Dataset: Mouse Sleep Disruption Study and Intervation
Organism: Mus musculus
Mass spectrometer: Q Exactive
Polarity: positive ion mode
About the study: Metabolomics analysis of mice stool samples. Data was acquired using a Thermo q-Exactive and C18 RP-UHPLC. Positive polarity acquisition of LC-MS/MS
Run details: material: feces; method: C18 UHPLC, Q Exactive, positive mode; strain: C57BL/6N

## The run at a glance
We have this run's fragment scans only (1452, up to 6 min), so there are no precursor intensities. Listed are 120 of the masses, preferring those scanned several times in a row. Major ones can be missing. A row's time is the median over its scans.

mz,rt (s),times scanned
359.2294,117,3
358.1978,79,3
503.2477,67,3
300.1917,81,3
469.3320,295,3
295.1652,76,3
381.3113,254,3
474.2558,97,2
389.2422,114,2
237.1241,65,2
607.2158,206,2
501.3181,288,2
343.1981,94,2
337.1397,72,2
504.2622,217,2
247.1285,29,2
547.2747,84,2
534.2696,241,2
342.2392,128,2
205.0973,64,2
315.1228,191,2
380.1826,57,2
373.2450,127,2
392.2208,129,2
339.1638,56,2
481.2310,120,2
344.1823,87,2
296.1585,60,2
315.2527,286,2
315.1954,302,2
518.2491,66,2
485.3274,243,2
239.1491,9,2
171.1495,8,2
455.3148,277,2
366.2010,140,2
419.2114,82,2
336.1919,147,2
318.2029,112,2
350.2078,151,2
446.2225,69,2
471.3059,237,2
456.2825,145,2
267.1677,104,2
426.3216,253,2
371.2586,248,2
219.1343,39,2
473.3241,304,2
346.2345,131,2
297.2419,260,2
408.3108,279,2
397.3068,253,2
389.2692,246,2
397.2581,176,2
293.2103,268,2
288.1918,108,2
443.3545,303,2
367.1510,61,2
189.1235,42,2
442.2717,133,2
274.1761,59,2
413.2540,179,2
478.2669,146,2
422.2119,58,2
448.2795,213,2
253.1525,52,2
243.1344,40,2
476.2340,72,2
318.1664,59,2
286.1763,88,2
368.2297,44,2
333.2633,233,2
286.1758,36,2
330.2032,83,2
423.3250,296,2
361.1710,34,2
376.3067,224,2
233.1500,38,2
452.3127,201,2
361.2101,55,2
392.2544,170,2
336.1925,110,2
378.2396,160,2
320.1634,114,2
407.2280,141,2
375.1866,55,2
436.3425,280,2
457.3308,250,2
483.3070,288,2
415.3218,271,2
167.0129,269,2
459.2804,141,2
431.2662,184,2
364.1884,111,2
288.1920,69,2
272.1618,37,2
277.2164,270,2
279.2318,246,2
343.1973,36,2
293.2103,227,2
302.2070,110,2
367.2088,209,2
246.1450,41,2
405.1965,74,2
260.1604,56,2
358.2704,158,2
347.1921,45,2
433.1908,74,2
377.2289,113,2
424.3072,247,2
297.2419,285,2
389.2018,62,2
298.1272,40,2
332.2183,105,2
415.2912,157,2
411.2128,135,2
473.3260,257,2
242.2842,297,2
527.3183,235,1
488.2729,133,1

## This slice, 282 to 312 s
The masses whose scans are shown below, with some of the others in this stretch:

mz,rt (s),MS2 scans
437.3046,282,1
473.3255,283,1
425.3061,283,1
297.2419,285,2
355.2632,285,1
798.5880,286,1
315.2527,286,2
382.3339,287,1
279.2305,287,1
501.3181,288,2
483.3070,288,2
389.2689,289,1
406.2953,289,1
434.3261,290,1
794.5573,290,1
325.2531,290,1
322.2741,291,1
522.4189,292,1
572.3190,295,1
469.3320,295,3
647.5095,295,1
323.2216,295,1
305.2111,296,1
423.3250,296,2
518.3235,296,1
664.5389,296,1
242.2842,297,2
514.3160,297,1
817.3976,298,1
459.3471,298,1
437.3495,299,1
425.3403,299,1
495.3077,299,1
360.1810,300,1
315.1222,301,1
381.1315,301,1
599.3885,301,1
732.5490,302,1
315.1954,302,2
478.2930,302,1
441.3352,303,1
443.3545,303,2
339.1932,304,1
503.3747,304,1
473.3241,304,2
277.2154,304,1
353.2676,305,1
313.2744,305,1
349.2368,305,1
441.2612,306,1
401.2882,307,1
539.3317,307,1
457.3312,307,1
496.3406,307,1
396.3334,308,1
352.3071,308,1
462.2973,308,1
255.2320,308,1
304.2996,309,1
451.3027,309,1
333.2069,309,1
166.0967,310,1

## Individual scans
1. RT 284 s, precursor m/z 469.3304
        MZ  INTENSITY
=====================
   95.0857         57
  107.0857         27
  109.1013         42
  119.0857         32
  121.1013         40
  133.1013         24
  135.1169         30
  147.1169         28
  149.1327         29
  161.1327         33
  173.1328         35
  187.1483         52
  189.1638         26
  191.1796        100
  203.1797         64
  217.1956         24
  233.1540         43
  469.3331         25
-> Level 3: related to the [M+H-H2O]+ ion of 3-O-acetyl-11-hydroxy-beta-boswellic acid, CC(=O)OC1CCC2(C)C(CCC3(C)C2C(O)C=C2C4C(C)C(C)CCC4(C)CCC23C)C1(C)C(=O)O, with -C2H4 (-28.0313 Da). (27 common, 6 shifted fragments) Ion formula C30H45O4+. The scaffold is a hypothesis.
Assigned peaks: 469.3331 C30H45O4+ precursor; 233.1540 C15H21O2+; 217.1956 C16H25+; 203.1797 C15H23+; 191.1796 C14H23+; 189.1638 C14H21+; 187.1483 C14H19+; 173.1328 C13H17+; 161.1327 C12H17+; 149.1327 C11H17+; 147.1169 C11H15+; 135.1169 C10H15+; 133.1013 C10H13+; 121.1013 C9H13+; 119.0857 C9H11+; 109.1013 C8H13+; 107.0857 C8H11+; 95.0857 C7H11+

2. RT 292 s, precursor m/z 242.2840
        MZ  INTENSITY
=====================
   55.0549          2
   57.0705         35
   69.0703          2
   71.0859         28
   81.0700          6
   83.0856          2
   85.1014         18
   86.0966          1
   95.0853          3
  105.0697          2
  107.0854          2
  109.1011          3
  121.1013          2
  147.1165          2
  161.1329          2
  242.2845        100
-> Ion formula C16H36N+; adduct and structure open.
Assigned peaks: 242.2845 C16H36N+ precursor; 86.0966 C5H12N+; 85.1014 C6H13+; 83.0856 C6H11+; 71.0859 C5H11+; 69.0703 C5H9+; 57.0705 C4H9+; 55.0549 C4H7+

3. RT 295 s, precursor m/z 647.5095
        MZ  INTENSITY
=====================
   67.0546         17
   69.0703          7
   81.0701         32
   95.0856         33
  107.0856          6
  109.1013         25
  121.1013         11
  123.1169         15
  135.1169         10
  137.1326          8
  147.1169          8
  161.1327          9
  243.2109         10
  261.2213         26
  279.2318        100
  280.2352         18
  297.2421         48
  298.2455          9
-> Ion formula C36H71O9+; adduct and structure open. Another ion of the same compound would help confirm this.
Assigned peaks: 297.2421 C18H33O3+; 279.2318 C18H31O2+; 261.2213 C18H29O+; 243.2109 C18H27+; 161.1327 C12H17+; 147.1169 C11H15+; 137.1326 C10H17+; 135.1169 C10H15+; 123.1169 C9H15+; 121.1013 C9H13+; 109.1013 C8H13+; 107.0856 C8H11+; 95.0856 C7H11+; 81.0701 C6H9+; 69.0703 C5H9+; 67.0546 C5H7+

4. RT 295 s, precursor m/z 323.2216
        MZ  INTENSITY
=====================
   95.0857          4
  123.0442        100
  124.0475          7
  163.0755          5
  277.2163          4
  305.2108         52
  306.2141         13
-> Likely formula C19H30O4 ([M+H]+, ion C19H31O4+).
Assigned peaks: 305.2108 C19H29O3+ (H2O lost); 277.2163 C18H29O2+ (CH2O2 lost); 163.0755 C10H11O2+; 123.0442 C7H7O2+; 95.0857 C7H11+
Possible structures for C19H30O4 [M+H]+ (probability): O=C(O)CCCCCCCCCCCCc1cc(O)cc(O)c1 (in silico): 0.17; something else: 0.83

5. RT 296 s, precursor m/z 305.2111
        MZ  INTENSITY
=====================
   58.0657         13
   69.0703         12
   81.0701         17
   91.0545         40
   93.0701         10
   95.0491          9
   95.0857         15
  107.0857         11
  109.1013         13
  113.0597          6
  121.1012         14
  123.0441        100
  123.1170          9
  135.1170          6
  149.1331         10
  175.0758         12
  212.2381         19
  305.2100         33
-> Elutes with scan 4, and together they fit one molecule, C19H30O4, as [M+H]+ there and [M+H-H2O]+ here. The ion is then C19H29O3+.
Assigned peaks: 305.2100 C19H29O3+ precursor; 175.0758 C11H11O2+; 149.1331 C11H17+; 135.1170 C10H15+; 123.1170 C9H15+; 123.0441 C7H7O2+; 121.1012 C9H13+; 113.0597 C6H9O2+; 109.1013 C8H13+; 107.0857 C8H11+; 95.0857 C7H11+; 95.0491 C6H7O+; 93.0701 C7H9+; 91.0545 C7H7+; 81.0701 C6H9+; 69.0703 C5H9+

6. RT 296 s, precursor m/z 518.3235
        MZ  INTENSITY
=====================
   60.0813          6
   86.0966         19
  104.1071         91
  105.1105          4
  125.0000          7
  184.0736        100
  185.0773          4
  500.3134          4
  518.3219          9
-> Lipid: LPC 18:3 (C26H48NO7P, [M+H]+).
Assigned peaks: 518.3219 C26H49NO7P+ precursor; 500.3134 C26H47NO6P+ (H2O lost); 184.0736 C5H15NO4P+; 125.0000 C2H6O4P+; 104.1071 C5H14NO+; 86.0966 C5H12N+; 60.0813 C3H10N+

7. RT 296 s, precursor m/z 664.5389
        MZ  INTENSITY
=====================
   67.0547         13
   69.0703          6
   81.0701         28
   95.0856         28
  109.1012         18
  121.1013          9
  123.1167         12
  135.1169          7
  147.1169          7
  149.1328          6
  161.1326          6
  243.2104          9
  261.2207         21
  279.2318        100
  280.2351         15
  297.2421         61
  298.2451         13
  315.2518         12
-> Likely formula C36H70O9 ([M+NH4]+, ion C36H74NO9+).
Assigned peaks: 315.2518 C18H35O4+; 297.2421 C18H33O3+; 279.2318 C18H31O2+; 261.2207 C18H29O+; 243.2104 C18H27+; 161.1326 C12H17+; 149.1328 C11H17+; 147.1169 C11H15+; 135.1169 C10H15+; 123.1167 C9H15+; 121.1013 C9H13+; 109.1012 C8H13+; 95.0856 C7H11+; 81.0701 C6H9+; 69.0703 C5H9+; 67.0547 C5H7+

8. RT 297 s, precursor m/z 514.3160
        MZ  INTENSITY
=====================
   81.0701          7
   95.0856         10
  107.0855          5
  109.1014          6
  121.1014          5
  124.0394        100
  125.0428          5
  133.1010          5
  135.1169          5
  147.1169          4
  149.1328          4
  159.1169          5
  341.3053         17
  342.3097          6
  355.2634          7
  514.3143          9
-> Tentatively CC(CCC(=O)O)C1CCC2C3C(O)CC4CC(OC(=O)c5ccncc5)CCC4(C)C3CC(O)C12C or a related isomer (C30H43NO6, [M+H]+). Class: Steroids and steroid derivatives.
Assigned peaks: 514.3143 C30H44NO6+ precursor; 355.2634 C24H35O2+; 159.1169 C12H15+; 149.1328 C11H17+; 147.1169 C11H15+; 135.1169 C10H15+; 133.1010 C10H13+; 124.0394 C6H6NO2+; 121.1014 C9H13+; 109.1014 C8H13+; 107.0855 C8H11+; 95.0856 C7H11+; 81.0701 C6H9+
Possible structures for C30H43NO6 [M+H]+ (probability): CC(CCC(=O)O)C1CCC2C3C(O)CC4CC(OC(=O)c5ccncc5)CCC4(C)C3CC(O)C12C: 0.40; CC(CCC(=O)O)C1CCC2C3C(O)CC4CC(OC(=O)c5cccnc5)CCC4(C)C3CC(O)C12C (in silico): 0.06; something else: 0.54

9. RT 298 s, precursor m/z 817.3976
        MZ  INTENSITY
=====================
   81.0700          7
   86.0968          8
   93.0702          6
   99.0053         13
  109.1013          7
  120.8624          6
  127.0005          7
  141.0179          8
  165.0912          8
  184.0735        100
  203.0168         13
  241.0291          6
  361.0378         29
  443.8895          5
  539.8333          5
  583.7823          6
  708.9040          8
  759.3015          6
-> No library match. No confident formula. Small ions: 109.1013 C8H13+, 93.0702 C7H9+, 86.0968 C5H12N+, 81.0700 C6H9+.

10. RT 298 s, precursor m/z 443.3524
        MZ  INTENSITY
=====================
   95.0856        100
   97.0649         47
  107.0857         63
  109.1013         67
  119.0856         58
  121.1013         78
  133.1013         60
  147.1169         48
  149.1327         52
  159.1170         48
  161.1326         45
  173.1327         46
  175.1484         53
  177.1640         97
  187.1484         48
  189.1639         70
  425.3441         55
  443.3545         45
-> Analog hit: Soyaspongenol C | CC1(C)C=CC2(C)CCC3(C)C(=CCC4C5(C)CCC(O)C(C)(CO)C5CCC43C)C2C1 | [M+H]+ | delta +1.9793 | +O -CH2. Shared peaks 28, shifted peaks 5. Ion C29H47O3+, neutral C29H46O3. The scaffold is a hypothesis.
Assigned peaks: 443.3545 C29H47O3+ precursor; 425.3441 C29H45O2+ (H2O lost); 189.1639 C14H21+; 187.1484 C14H19+; 177.1640 C13H21+; 175.1484 C13H19+; 173.1327 C13H17+; 161.1326 C12H17+; 159.1170 C12H15+; 149.1327 C11H17+; 147.1169 C11H15+; 133.1013 C10H13+; 121.1013 C9H13+; 119.0856 C9H11+; 109.1013 C8H13+; 107.0857 C8H11+; 97.0649 C6H9O+; 95.0856 C7H11+

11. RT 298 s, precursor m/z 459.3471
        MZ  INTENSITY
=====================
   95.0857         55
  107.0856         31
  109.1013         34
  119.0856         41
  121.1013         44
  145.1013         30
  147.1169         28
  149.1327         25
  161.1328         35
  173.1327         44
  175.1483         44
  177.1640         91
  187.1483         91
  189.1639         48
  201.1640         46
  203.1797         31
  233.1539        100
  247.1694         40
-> Likely formula C29H46O4 ([M+H]+, ion C29H47O4+). Class: Prenol lipids.
Assigned peaks: 247.1694 C16H23O2+; 233.1539 C15H21O2+; 203.1797 C15H23+; 201.1640 C15H21+; 189.1639 C14H21+; 187.1483 C14H19+; 177.1640 C13H21+; 175.1483 C13H19+; 173.1327 C13H17+; 161.1328 C12H17+; 149.1327 C11H17+; 147.1169 C11H15+; 145.1013 C11H13+; 121.1013 C9H13+; 119.0856 C9H11+; 109.1013 C8H13+; 107.0856 C8H11+; 95.0857 C7H11+

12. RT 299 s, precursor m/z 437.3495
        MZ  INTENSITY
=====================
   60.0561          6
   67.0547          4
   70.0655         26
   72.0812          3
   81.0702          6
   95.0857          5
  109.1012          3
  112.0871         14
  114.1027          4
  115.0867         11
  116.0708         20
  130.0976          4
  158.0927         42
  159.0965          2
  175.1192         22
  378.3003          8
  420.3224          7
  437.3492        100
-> Likely formula C24H44N4O3 ([M+H]+, ion C24H45N4O3+).
Assigned peaks: 437.3492 C24H45N4O3+ precursor; 420.3224 C24H42N3O3+ (NH3 lost); 378.3003 C23H40NO3+ (CH5N3 lost); 175.1192 C6H15N4O2+; 158.0927 C6H12N3O2+; 130.0976 C5H12N3O+; 116.0708 C5H10NO2+; 115.0867 C5H11N2O+; 114.1027 C5H12N3+; 112.0871 C5H10N3+; 109.1012 C8H13+; 95.0857 C7H11+; 81.0702 C6H9+; 72.0812 C4H10N+; 70.0655 C4H8N+; 67.0547 C5H7+

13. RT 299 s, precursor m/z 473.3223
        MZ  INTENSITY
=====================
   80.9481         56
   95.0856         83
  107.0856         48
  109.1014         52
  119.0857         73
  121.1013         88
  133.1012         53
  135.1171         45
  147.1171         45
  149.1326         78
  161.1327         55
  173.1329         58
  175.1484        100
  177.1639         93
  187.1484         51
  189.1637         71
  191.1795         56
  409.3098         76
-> Likely formula C29H44O5 ([M+H]+, ion C29H45O5+).
Assigned peaks: 409.3098 C28H41O2+ (CH2O2 + H2O lost); 191.1795 C14H23+; 189.1637 C14H21+; 187.1484 C14H19+; 177.1639 C13H21+; 175.1484 C13H19+; 173.1329 C13H17+; 161.1327 C12H17+; 149.1326 C11H17+; 147.1171 C11H15+; 135.1171 C10H15+; 133.1012 C10H13+; 121.1013 C9H13+; 119.0857 C9H11+; 109.1014 C8H13+; 107.0856 C8H11+; 95.0856 C7H11+

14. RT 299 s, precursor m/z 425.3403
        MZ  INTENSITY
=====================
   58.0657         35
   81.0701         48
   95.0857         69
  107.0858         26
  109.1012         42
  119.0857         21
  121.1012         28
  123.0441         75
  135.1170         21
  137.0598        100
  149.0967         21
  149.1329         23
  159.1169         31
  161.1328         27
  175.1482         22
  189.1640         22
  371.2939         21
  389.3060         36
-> Ion formula C29H45O2+; adduct and structure open.
Assigned peaks: 371.2939 C25H39O2+ (C4H6 lost); 189.1640 C14H21+; 175.1482 C13H19+; 161.1328 C12H17+; 159.1169 C12H15+; 149.1329 C11H17+; 149.0967 C10H13O+; 137.0598 C8H9O2+; 135.1170 C10H15+; 123.0441 C7H7O2+; 121.1012 C9H13+; 119.0857 C9H11+; 109.1012 C8H13+; 107.0858 C8H11+; 95.0857 C7H11+; 81.0701 C6H9+

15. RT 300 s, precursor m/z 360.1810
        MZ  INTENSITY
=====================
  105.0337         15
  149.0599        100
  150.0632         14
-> Best ion formula, uncertain: C20H26NO5+.
Assigned peaks: 149.0599 C9H9O2+; 105.0337 C7H5O+

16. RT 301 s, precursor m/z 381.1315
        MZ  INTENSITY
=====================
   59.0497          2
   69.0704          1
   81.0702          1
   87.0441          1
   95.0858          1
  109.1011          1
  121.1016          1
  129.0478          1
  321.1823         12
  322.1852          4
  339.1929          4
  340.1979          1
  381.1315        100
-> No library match. No confident formula. Small ions: 121.1016 C9H13+, 95.0858 C7H11+, 87.0441 C4H7O2+, 69.0704 C5H9+, 59.0497 C3H7O+.

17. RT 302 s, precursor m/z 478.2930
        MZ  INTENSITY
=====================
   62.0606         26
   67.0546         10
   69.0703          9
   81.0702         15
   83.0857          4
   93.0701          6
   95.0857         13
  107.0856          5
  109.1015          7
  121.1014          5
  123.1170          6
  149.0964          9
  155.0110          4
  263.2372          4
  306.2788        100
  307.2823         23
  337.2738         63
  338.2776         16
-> Fragments are those of a lysophosphatidylethanolamine. Mass fits LPE 18:2, C23H44NO7P, as [M+H]+.
Assigned peaks: 337.2738 C21H37O3+; 306.2788 C20H36NO+; 263.2372 C18H31O+; 155.0110 C3H8O5P+; 149.0964 C10H13O+; 123.1170 C9H15+; 121.1014 C9H13+; 109.1015 C8H13+; 107.0856 C8H11+; 95.0857 C7H11+; 93.0701 C7H9+; 83.0857 C6H11+; 81.0702 C6H9+; 69.0703 C5H9+; 67.0546 C5H7+; 62.0606 C2H8NO+

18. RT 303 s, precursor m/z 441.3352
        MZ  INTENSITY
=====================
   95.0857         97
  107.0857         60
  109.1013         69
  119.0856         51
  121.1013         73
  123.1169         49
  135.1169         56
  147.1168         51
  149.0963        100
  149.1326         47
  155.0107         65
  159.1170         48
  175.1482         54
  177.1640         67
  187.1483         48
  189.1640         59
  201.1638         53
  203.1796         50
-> Appears at about the same time as scan 11, and the two masses fit one molecule, C29H46O4, as [M+H]+ there and [M+H-H2O]+ here. That would make the ion C29H45O3+.
Assigned peaks: 203.1796 C15H23+; 201.1638 C15H21+; 189.1640 C14H21+; 187.1483 C14H19+; 177.1640 C13H21+; 175.1482 C13H19+; 159.1170 C12H15+; 149.1326 C11H17+; 149.0963 C10H13O+; 147.1168 C11H15+; 135.1169 C10H15+; 123.1169 C9H15+; 121.1013 C9H13+; 119.0856 C9H11+; 109.1013 C8H13+; 107.0857 C8H11+; 95.0857 C7H11+

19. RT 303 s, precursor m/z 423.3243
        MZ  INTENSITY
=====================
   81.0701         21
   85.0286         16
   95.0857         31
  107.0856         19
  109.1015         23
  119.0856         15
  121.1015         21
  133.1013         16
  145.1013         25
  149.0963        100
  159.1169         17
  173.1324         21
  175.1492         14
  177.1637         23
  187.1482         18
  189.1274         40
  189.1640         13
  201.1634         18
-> Elutes with scan 11, and together they fit one molecule, C29H46O4, as [M+H]+ there and [M+H-2H2O]+ here. That would make the ion C29H43O2+.
Assigned peaks: 201.1634 C15H21+; 189.1640 C14H21+; 189.1274 C13H17O+; 187.1482 C14H19+; 177.1637 C13H21+; 175.1492 C13H19+; 173.1324 C13H17+; 159.1169 C12H15+; 149.0963 C10H13O+; 145.1013 C11H13+; 133.1013 C10H13+; 121.1015 C9H13+; 119.0856 C9H11+; 109.1015 C8H13+; 107.0856 C8H11+; 95.0857 C7H11+; 85.0286 C4H5O2+; 81.0701 C6H9+

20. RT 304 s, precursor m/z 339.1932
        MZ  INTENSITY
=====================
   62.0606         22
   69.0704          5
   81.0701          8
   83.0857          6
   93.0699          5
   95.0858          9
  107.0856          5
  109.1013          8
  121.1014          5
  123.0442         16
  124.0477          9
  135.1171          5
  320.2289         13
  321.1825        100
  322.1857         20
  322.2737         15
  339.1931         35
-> Likely formula C20H28O3 ([M+Na]+, ion C20H28NaO3+).
Assigned peaks: 339.1931 C20H28NaO3+ precursor; 321.1825 C20H26NaO2+ (H2O lost); 135.1171 C10H15+; 123.0442 C7H7O2+; 121.1014 C9H13+; 109.1013 C8H13+; 107.0856 C8H11+; 95.0858 C7H11+; 93.0699 C7H9+; 83.0857 C6H11+; 81.0701 C6H9+; 69.0704 C5H9+

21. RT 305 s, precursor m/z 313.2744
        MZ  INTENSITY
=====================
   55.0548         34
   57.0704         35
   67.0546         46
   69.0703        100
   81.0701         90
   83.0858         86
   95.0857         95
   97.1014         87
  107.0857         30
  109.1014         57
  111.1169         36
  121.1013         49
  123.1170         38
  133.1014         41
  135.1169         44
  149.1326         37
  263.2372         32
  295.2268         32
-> Ion formula C19H37O3+; adduct and structure open.
Assigned peaks: 263.2372 C18H31O+; 149.1326 C11H17+; 135.1169 C10H15+; 133.1014 C10H13+; 123.1170 C9H15+; 121.1013 C9H13+; 111.1169 C8H15+; 109.1014 C8H13+; 107.0857 C8H11+; 97.1014 C7H13+; 95.0857 C7H11+; 83.0858 C6H11+; 81.0701 C6H9+; 69.0703 C5H9+; 67.0546 C5H7+; 57.0704 C4H9+; 55.0548 C4H7+
Possible structures for C19H36O3 [M+H]+ (probability): CCCCCCCCC1OC1CCCCCCCC(=O)OC: 0.11; something else: 0.89

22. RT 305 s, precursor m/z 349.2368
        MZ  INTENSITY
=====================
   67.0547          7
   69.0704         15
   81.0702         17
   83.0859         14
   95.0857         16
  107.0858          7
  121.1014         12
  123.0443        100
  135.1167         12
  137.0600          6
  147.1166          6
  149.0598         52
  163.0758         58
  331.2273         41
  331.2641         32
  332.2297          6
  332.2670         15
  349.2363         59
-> Ion formula C21H33O4+; adduct and structure open.
Assigned peaks: 349.2363 C21H33O4+ precursor; 331.2273 C21H31O3+ (H2O lost); 163.0758 C10H11O2+; 149.0598 C9H9O2+; 147.1166 C11H15+; 137.0600 C8H9O2+; 135.1167 C10H15+; 123.0443 C7H7O2+; 121.1014 C9H13+; 107.0858 C8H11+; 95.0857 C7H11+; 83.0859 C6H11+; 81.0702 C6H9+; 69.0704 C5H9+; 67.0547 C5H7+

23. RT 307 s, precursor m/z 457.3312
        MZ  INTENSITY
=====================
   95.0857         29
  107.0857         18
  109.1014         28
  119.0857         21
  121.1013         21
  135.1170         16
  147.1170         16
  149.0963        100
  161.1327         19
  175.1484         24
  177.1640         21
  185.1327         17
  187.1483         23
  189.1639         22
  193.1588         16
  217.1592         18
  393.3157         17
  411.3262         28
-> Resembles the [M+H]+ spectrum of Betulonic acid (C=C(C)C1CCC2(C(=O)O)CCC3(C)C(CCC4C5(C)CCC(=O)C(C)(C)C5CCC43C)C12, m/z 455.3520); the precursor differs by +O -CH2. 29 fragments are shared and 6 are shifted. So [M+H]+ of C29H44O4. The formula is firmer than the structure.
Assigned peaks: 411.3262 C28H43O2+ (CH2O2 lost); 393.3157 C28H41O+ (CH2O2 + H2O lost); 217.1592 C15H21O+; 193.1588 C13H21O+; 189.1639 C14H21+; 187.1483 C14H19+; 185.1327 C14H17+; 177.1640 C13H21+; 175.1484 C13H19+; 161.1327 C12H17+; 149.0963 C10H13O+; 147.1170 C11H15+; 135.1170 C10H15+; 121.1013 C9H13+; 119.0857 C9H11+; 109.1014 C8H13+; 107.0857 C8H11+; 95.0857 C7H11+

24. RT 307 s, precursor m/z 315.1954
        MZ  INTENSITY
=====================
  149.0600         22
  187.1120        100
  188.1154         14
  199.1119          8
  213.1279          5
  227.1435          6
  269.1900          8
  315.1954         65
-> C20H26O3, seen as [M+H]+. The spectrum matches 1,4a-dimethyl-9-oxo-7-propan-2-yl-3,4,10,10a-tetrahydro-2H-phenanthrene-1-carboxylic acid, CC(C)c1ccc2c(c1)C(=O)CC1C(C)(C(=O)O)CCCC21C (MSI level 2).
Assigned peaks: 315.1954 C20H27O3+ precursor; 269.1900 C19H25O+ (CH2O2 lost); 227.1435 C16H19O+ (C4H8O2 lost); 213.1279 C15H17O+; 199.1119 C14H15O+; 187.1120 C13H15O+

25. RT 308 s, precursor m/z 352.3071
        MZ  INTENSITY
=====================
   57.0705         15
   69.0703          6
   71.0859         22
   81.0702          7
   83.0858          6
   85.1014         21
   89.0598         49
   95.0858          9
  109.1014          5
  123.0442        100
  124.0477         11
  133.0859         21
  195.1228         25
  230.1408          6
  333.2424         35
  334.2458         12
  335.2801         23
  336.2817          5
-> Likely formula C18H38O5 ([M+NH4]+, ion C18H42NO5+).
Assigned peaks: 335.2801 C18H39O5+ (NH3 lost); 195.1228 C8H19O5+; 109.1014 C8H13+; 95.0858 C7H11+; 85.1014 C6H13+; 83.0858 C6H11+; 81.0702 C6H9+; 71.0859 C5H11+; 69.0703 C5H9+; 57.0705 C4H9+
Possible structures for C18H38O5 [M+NH4]+ (probability): 2-[2-[2-(2-decoxyethoxy)ethoxy]ethoxy]ethanol, CCCCCCCCCCOCCOCCOCCOCCO: 0.49; 2-[2-[2-[2-(8-methylnonoxy)ethoxy]ethoxy]ethoxy]ethanol, CC(C)CCCCCCCOCCOCCOCCOCCO: 0.06; 2-[2-[2-[2-(3-methylnonoxy)ethoxy]ethoxy]ethoxy]ethanol, CCCCCCC(C)CCOCCOCCOCCOCCO: 0.05; 2-[2-[2-[2-(7-methylnonoxy)ethoxy]ethoxy]ethoxy]ethanol, CCC(C)CCCCCCOCCOCCOCCOCCO: 0.03; something else: 0.37

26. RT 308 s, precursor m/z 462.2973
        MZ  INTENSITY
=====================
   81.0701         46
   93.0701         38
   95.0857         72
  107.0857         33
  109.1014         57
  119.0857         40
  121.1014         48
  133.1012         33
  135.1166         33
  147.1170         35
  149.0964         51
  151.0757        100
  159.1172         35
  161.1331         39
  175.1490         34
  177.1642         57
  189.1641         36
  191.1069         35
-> Likely the lipid LPE O-18:3 (C23H44NO6P, [M+H]+). A better scan would help confirm this.
Assigned peaks: 191.1069 C12H15O2+; 189.1641 C14H21+; 177.1642 C13H21+; 175.1490 C13H19+; 161.1331 C12H17+; 159.1172 C12H15+; 151.0757 C9H11O2+; 149.0964 C10H13O+; 147.1170 C11H15+; 135.1166 C10H15+; 133.1012 C10H13+; 121.1014 C9H13+; 119.0857 C9H11+; 109.1014 C8H13+; 107.0857 C8H11+; 95.0857 C7H11+; 93.0701 C7H9+; 81.0701 C6H9+

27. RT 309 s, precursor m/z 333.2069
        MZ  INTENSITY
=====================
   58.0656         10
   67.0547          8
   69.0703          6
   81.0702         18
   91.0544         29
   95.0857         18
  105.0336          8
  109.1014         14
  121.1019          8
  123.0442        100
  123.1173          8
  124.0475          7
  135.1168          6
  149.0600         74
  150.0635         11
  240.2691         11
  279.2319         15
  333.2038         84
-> Best ion formula, uncertain: C20H29O4+.
Assigned peaks: 333.2038 C20H29O4+ precursor; 149.0600 C9H9O2+; 135.1168 C10H15+; 123.1173 C9H15+; 123.0442 C7H7O2+; 121.1019 C9H13+; 109.1014 C8H13+; 105.0336 C7H5O+; 95.0857 C7H11+; 91.0544 C7H7+; 81.0702 C6H9+; 69.0703 C5H9+; 67.0547 C5H7+

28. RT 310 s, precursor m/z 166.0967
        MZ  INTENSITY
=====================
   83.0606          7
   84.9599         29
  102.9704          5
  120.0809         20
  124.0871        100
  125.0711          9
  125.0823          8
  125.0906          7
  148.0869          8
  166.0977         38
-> Likely formula C8H11N3O ([M+H]+, ion C8H12N3O+).
Assigned peaks: 166.0977 C8H12N3O+ precursor; 148.0869 C8H10N3+ (H2O lost); 125.0711 C6H9N2O+ (C2H3N lost); 124.0871 C6H10N3+ (C2H2O lost); 83.0606 C4H7N2+ (C4H5NO lost)

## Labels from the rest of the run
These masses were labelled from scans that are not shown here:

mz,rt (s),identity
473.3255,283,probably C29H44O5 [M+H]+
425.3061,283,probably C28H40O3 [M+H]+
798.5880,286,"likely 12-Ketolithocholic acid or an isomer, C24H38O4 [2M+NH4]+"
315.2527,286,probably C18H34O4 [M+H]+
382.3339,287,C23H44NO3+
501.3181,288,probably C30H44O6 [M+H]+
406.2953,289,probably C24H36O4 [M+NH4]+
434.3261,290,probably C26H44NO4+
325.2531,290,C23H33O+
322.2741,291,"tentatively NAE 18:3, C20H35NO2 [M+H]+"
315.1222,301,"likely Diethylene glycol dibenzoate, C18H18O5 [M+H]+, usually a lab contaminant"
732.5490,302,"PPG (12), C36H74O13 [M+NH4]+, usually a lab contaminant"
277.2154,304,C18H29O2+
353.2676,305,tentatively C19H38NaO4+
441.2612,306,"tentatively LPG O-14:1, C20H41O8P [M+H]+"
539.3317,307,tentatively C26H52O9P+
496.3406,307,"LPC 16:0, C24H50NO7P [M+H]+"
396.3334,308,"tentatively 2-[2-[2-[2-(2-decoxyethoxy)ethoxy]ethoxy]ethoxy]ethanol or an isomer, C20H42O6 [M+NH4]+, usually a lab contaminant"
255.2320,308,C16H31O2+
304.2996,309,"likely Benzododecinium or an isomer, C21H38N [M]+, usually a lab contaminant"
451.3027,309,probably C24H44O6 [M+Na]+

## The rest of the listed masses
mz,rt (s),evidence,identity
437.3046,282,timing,probably [M+H-2H2O]+ of the molecule that gives 473.3255 (C29H44O5)
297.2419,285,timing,probably [M+H-H2O]+ of the molecule that gives 315.2527 (C18H34O4)
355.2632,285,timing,probably [M+H-2H2O]+ of the molecule that gives 798.5880 (likely 12-Ketolithocholic acid or an isomer)
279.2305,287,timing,probably [M+H-2H2O]+ of the molecule that gives 315.2527 (C18H34O4)
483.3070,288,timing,probably [M+H-H2O]+ of the molecule that gives 501.3181 (C30H44O6)
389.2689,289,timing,probably [M+H]+ of the molecule that gives 406.2953 (C24H36O4)
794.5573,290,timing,probably [2M+NH4]+ of the molecule that gives 406.2953 (C24H36O4)
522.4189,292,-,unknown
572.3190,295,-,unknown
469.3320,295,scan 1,C30H45O4+
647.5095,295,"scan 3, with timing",probably [M+H]+ of the molecule that gives 664.5389 (C36H70O9)
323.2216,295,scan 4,probably C19H30O4 [M+H]+
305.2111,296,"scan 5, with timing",probably [M+H-H2O]+ of the molecule that gives 323.2216 (C19H30O4)
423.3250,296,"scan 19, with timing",probably [M+H-2H2O]+ of the molecule that gives 459.3471 (C29H46O4)
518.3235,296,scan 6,"LPC 18:3, C26H48NO7P [M+H]+"
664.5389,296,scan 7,probably C36H70O9 [M+NH4]+
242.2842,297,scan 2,C16H36N+
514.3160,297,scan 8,"tentatively CC(CCC(=O)O)C1CCC2C3C(O)CC4CC(OC(=O)c5ccncc5)CCC4(C)C3CC(O)C12C or an isomer, C30H43NO6 [M+H]+"
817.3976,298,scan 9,unknown
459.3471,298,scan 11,probably C29H46O4 [M+H]+
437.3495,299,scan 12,probably C24H44N4O3 [M+H]+
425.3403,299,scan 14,C29H45O2+
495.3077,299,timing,probably [M+Na]+ of the molecule that gives 473.3241 (C29H44O5)
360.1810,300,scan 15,tentatively C20H26NO5+
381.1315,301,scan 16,unknown
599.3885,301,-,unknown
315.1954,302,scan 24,"putatively 1,4a-dimethyl-9-oxo-7-propan-2-yl-3,4,10,10a-tetrahydro-2H-phenanthrene-1-carboxylic acid, C20H26O3 [M+H]+"
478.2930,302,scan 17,"LPE 18:2, C23H44NO7P [M+H]+"
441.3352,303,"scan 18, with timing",probably [M+H-H2O]+ of the molecule that gives 459.3471 (C29H46O4)
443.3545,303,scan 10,probably C29H46O3 [M+H]+
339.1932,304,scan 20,probably C20H28O3 [M+Na]+
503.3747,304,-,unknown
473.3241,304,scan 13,probably C29H44O5 [M+H]+
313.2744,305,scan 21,C19H37O3+
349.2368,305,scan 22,C21H33O4+
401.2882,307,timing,"probably [M+Na]+ of the molecule that gives 396.3334 (C20H42O6), usually a lab contaminant"
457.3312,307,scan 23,probably C29H44O4 [M+H]+
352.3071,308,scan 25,probably C18H38O5 [M+NH4]+
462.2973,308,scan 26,"likely LPE O-18:3, C23H44NO6P [M+H]+"
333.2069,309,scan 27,tentatively C20H29O4+
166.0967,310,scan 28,probably C8H11N3O [M+H]+

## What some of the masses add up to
- At 283 s, 2 masses probably come from one molecule, C29H44O5: 473.3255 [M+H]+ and 437.3046 [M+H-2H2O]+.
- At 286 s, 2 masses probably come from one molecule, likely 12-Ketolithocholic acid or an isomer (C24H38O4): 798.5880 [2M+NH4]+ and 355.2632 [M+H-2H2O]+.
- At 286 s, 3 masses probably come from one molecule, C18H34O4: 315.2527 [M+H]+, 297.2419 [M+H-H2O]+ and 279.2305 [M+H-2H2O]+.
- At 288 s, 2 masses probably come from one molecule, C30H44O6: 501.3181 [M+H]+ and 483.3070 [M+H-H2O]+.
- At 289 s, 3 masses probably come from one molecule, C24H36O4: 406.2953 [M+NH4]+, 389.2689 [M+H]+ and 794.5573 [2M+NH4]+.
- At 295 s, 2 masses probably come from one molecule, C19H30O4: 323.2216 [M+H]+ and 305.2111 [M+H-H2O]+.
- At 296 s, 2 masses probably come from one molecule, C36H70O9: 664.5389 [M+NH4]+ and 647.5095 [M+H]+.
- At 298 s, 3 masses probably come from one molecule, C29H46O4: 459.3471 [M+H]+, 441.3352 [M+H-H2O]+ and 423.3250 [M+H-2H2O]+.
- At 304 s, 2 masses probably come from one molecule, C29H44O5: 473.3241 [M+H]+ and 495.3077 [M+Na]+.
- At 308 s, 2 masses probably come from one molecule, tentatively 2-[2-[2-[2-(2-decoxyethoxy)ethoxy]ethoxy]ethoxy]ethanol or an isomer (C20H42O6), usually a lab contaminant: 396.3334 [M+NH4]+ and 401.2882 [M+Na]+.